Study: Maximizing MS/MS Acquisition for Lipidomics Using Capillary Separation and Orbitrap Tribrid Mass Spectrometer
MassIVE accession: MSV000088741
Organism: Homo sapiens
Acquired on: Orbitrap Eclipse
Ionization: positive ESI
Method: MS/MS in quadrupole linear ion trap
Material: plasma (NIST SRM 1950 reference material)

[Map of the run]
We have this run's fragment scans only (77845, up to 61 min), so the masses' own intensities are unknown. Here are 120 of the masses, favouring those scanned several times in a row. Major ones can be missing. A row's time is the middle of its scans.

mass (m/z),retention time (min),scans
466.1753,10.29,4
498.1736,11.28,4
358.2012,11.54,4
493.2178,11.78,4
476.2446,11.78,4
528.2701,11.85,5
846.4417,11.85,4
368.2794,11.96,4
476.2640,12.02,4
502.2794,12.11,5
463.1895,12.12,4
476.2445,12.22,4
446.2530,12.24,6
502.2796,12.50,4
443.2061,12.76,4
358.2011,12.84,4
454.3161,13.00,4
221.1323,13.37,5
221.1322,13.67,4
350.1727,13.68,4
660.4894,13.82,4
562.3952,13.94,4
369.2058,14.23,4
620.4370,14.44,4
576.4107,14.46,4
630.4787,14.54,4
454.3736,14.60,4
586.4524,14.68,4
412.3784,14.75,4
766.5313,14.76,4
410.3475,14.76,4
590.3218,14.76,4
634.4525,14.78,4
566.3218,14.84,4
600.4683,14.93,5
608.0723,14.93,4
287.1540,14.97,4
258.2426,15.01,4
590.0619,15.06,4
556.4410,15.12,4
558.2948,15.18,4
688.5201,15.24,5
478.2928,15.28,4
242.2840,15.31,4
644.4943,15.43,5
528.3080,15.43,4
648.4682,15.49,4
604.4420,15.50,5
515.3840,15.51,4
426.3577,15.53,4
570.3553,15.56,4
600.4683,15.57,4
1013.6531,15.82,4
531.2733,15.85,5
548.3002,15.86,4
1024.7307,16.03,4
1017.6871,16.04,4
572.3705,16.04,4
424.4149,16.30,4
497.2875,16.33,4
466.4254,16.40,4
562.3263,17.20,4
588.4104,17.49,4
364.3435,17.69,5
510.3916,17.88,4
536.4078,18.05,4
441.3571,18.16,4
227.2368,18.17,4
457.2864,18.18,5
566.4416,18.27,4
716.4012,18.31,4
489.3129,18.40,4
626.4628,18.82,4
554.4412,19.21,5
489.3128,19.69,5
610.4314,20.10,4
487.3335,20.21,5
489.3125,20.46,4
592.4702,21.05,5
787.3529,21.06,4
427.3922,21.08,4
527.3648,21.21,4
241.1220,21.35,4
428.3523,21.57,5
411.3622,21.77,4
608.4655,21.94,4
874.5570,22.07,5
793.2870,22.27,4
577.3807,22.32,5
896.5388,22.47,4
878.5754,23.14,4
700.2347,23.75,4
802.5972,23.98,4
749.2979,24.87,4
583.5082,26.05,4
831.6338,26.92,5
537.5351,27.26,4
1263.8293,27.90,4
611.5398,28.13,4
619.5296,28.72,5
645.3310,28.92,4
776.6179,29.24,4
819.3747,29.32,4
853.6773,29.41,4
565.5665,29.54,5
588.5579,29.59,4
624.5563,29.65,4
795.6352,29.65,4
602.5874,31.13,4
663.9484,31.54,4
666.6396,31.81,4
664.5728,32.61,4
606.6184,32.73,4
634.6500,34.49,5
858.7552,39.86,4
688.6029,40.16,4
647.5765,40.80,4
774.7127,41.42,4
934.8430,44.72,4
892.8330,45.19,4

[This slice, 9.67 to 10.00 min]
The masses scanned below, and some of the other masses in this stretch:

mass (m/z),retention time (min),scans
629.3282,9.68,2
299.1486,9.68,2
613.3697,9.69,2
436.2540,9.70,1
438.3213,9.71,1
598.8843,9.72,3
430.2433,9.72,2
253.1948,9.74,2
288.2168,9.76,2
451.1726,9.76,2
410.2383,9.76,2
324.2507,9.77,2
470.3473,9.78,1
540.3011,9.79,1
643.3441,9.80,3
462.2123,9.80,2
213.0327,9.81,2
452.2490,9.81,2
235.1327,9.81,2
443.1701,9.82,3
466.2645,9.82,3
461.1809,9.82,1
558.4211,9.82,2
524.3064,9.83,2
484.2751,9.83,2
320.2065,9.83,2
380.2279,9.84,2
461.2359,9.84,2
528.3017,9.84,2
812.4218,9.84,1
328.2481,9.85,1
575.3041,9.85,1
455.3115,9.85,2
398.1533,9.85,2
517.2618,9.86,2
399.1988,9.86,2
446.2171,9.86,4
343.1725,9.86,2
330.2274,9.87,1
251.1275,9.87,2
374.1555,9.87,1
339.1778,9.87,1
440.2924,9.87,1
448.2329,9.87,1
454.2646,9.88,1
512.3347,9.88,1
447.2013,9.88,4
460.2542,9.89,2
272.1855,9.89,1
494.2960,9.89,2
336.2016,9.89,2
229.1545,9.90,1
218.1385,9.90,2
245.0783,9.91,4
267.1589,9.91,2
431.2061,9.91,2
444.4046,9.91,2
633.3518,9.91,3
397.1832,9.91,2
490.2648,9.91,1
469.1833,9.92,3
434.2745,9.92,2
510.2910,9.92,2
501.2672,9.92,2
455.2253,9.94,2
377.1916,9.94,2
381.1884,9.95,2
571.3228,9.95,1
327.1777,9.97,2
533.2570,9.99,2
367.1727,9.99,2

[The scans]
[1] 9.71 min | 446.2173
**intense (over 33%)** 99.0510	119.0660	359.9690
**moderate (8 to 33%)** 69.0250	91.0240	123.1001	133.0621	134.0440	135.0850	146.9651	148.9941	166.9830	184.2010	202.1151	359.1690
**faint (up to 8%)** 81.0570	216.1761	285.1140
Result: Best ion formula, uncertain: C24H32NO7+. This scan alone may not settle the call. Much of the strong signal is not assigned to this ion.

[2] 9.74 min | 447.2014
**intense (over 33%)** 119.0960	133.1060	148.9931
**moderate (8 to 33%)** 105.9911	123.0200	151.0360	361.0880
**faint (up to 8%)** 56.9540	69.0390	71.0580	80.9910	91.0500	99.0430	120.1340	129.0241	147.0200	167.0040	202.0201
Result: Best ion formula, uncertain: C24H31O8+. Much of the strong signal is not assigned to this ion.

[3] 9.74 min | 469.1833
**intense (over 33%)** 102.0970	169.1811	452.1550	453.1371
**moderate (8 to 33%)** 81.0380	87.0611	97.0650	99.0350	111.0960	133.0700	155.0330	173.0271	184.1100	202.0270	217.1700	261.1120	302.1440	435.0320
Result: Best ion formula, uncertain: C24H30NaO8+. This scan alone may not settle the call. Much of the strong signal is not assigned to this ion.

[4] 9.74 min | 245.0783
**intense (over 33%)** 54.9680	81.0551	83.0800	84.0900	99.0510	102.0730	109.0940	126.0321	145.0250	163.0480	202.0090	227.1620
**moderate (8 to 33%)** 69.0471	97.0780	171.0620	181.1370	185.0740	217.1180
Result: Best ion formula, uncertain: C12H14NaO4+. Much of the strong signal is not assigned to this ion.

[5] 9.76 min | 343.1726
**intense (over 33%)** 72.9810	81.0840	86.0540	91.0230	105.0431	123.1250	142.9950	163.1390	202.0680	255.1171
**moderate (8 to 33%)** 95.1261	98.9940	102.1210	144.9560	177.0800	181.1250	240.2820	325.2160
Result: No confident formula. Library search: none.

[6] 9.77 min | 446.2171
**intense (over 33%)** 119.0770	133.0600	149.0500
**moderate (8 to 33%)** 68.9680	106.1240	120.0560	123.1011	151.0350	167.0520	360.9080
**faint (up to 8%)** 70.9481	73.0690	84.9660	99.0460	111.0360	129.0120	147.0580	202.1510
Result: Best ion formula, uncertain: C24H32NO7+. This scan alone may not settle the call. Much of the strong signal is not assigned to this ion.

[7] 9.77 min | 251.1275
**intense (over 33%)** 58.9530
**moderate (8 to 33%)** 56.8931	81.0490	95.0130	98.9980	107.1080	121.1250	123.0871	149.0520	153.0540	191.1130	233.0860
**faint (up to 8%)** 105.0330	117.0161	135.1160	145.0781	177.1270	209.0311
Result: Best ion formula, uncertain: C14H19O4+. Much of the strong signal is not assigned to this ion.

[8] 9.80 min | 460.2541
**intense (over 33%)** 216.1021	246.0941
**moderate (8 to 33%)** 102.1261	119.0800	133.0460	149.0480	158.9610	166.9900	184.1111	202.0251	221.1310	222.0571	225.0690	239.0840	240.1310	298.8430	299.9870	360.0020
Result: Best ion formula, uncertain: C22H38NO9+. This scan alone may not settle the call.

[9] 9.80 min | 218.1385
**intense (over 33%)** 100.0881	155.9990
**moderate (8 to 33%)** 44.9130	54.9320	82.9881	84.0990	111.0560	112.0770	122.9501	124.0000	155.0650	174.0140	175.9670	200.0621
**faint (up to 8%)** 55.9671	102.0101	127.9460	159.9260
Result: Best ion formula, uncertain: C10H20NO4+.

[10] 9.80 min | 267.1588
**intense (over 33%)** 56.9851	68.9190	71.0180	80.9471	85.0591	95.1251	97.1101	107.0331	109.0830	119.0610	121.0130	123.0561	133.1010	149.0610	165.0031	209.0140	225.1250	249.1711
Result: Best ion formula, uncertain: C15H23O4+. Much of the strong signal is not assigned to this ion.

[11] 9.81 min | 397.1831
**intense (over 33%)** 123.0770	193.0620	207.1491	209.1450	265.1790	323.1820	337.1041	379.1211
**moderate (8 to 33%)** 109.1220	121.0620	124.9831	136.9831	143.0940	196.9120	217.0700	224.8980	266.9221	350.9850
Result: Best ion formula, uncertain: C18H30NaO8+.

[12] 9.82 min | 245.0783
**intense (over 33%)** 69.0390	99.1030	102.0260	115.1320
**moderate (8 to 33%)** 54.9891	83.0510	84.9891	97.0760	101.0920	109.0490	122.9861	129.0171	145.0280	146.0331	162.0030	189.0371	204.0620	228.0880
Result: Best ion formula, uncertain: C12H14NaO4+. Much of the strong signal is not assigned to this ion.

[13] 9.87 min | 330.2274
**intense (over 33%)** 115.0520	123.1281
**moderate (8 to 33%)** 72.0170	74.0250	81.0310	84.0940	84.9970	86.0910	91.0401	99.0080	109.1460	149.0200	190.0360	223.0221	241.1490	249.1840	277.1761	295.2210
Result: Best ion formula, uncertain: C17H32NO5+. Much of the strong signal is not assigned to this ion.

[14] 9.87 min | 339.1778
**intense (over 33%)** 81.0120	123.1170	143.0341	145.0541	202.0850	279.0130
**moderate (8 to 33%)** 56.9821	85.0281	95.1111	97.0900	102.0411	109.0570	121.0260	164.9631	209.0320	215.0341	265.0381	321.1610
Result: No confident formula. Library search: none.

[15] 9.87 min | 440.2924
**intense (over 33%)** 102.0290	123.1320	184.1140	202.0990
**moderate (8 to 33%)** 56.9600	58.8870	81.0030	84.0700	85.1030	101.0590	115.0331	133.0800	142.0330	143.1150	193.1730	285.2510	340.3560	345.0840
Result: No confident formula. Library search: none.

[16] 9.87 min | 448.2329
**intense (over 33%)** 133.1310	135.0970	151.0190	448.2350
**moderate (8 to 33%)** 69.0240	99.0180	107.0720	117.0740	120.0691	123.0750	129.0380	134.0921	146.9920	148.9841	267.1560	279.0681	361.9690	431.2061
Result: Best ion formula, uncertain: C24H34NO7+. This scan alone may not settle the call. Much of the strong signal is not assigned to this ion.

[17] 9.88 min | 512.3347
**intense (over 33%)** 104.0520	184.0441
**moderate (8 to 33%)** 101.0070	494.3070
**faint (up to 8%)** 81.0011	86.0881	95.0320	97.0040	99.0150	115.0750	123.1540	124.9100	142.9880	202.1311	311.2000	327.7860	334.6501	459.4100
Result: Best ion formula, uncertain: C24H51NO8P+.

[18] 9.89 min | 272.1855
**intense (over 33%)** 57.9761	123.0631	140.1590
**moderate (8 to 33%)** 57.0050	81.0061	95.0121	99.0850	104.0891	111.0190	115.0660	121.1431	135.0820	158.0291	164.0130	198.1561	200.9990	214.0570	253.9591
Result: No confident formula. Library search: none.

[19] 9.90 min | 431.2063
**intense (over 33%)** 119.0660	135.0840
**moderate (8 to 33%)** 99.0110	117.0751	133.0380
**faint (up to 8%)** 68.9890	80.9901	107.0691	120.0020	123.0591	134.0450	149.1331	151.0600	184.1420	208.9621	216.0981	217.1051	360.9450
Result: The ion is C24H31O7+. This scan alone may not settle the call. Much of the strong signal is not assigned to this ion.

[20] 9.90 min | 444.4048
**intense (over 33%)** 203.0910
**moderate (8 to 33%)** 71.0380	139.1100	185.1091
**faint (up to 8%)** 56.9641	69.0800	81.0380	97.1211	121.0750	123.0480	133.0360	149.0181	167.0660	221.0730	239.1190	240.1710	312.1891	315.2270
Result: Best ion formula, uncertain: C26H54NO4+. This scan alone may not settle the call. Much of the strong signal is not assigned to this ion.

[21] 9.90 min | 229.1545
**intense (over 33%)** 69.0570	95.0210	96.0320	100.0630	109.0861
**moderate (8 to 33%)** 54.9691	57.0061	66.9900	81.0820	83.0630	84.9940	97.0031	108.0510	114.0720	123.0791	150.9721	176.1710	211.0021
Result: Best ion formula, uncertain: C11H21N2O3+. This scan alone may not settle the call.

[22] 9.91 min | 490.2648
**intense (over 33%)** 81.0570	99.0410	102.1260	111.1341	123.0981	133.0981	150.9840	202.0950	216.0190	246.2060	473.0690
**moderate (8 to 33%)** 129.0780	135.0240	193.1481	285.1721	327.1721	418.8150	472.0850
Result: No confident formula. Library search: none.

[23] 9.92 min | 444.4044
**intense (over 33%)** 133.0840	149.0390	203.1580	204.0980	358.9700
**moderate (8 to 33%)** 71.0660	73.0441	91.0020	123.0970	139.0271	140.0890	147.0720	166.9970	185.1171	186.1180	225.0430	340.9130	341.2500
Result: Best ion formula, uncertain: C26H54NO4+. Much of the strong signal is not assigned to this ion.

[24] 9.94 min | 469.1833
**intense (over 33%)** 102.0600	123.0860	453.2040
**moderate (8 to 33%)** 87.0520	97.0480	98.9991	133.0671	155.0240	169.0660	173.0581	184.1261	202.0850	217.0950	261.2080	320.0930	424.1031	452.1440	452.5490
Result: Best ion formula, uncertain: C24H30NaO8+. This scan alone may not settle the call. Much of the strong signal is not assigned to this ion.

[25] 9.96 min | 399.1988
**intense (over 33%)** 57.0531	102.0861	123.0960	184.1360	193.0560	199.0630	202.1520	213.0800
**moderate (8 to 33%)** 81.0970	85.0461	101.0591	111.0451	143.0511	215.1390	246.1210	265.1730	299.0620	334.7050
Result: No confident formula. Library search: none.

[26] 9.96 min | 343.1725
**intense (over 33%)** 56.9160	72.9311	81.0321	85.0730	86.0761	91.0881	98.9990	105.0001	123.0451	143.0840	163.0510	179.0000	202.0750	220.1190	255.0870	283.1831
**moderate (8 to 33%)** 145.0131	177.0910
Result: No confident formula. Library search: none.

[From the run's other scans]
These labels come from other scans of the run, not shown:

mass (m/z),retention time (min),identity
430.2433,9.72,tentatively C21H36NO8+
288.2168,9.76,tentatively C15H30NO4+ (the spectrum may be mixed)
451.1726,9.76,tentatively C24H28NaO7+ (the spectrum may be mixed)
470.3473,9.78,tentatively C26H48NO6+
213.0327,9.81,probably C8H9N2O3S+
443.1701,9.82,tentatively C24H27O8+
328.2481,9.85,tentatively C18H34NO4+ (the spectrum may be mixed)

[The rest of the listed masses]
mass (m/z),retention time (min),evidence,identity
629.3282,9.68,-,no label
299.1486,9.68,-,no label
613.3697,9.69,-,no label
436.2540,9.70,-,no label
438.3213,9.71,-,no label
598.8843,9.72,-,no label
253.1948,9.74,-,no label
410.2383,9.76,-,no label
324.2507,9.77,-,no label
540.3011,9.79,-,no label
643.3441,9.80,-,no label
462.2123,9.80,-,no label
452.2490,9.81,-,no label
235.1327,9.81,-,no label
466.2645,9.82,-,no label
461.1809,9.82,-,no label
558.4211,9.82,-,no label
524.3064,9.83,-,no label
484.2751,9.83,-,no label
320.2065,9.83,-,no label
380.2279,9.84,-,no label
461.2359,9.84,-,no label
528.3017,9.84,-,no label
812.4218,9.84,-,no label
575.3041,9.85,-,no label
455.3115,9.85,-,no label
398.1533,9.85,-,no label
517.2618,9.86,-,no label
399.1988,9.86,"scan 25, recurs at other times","no label (perhaps background, or a peak's tail)"
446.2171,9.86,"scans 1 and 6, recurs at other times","tentatively C24H32NO7+ (the spectrum may be mixed) (perhaps background, or a peak's tail)"
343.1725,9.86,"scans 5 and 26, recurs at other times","no label (perhaps background, or a peak's tail)"
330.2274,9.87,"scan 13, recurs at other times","tentatively C17H32NO5+ (the spectrum may be mixed) (perhaps background, or a peak's tail)"
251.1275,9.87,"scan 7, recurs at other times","tentatively C14H19O4+ (the spectrum may be mixed) (perhaps background, or a peak's tail)"
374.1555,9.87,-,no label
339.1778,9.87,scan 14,no label
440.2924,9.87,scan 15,no label
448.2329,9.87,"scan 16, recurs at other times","tentatively C24H34NO7+ (the spectrum may be mixed) (perhaps background, or a peak's tail)"
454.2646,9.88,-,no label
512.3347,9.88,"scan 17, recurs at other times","tentatively C24H51NO8P+ (perhaps background, or a peak's tail)"
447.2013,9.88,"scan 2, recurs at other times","tentatively C24H31O8+ (the spectrum may be mixed) (perhaps background, or a peak's tail)"
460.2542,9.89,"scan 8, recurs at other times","tentatively C22H38NO9+ (perhaps background, or a peak's tail)"
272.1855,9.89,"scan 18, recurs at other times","no label (perhaps background, or a peak's tail)"
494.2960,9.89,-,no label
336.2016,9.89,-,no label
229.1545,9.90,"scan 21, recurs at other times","tentatively C11H21N2O3+ (perhaps background, or a peak's tail)"
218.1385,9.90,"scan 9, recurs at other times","tentatively C10H20NO4+ (perhaps background, or a peak's tail)"
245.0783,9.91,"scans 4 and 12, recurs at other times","tentatively C12H14NaO4+ (the spectrum may be mixed) (perhaps background, or a peak's tail)"
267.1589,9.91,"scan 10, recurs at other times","tentatively C15H23O4+ (the spectrum may be mixed) (perhaps background, or a peak's tail)"
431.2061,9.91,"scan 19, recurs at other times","probably C24H31O7+ (the spectrum may be mixed) (perhaps background, or a peak's tail)"
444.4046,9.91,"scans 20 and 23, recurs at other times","tentatively C26H54NO4+ (the spectrum may be mixed) (perhaps background, or a peak's tail)"
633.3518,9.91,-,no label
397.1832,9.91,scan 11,tentatively C18H30NaO8+
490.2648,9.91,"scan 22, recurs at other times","no label (perhaps background, or a peak's tail)"
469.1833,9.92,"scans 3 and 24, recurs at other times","tentatively C24H30NaO8+ (the spectrum may be mixed) (perhaps background, or a peak's tail)"
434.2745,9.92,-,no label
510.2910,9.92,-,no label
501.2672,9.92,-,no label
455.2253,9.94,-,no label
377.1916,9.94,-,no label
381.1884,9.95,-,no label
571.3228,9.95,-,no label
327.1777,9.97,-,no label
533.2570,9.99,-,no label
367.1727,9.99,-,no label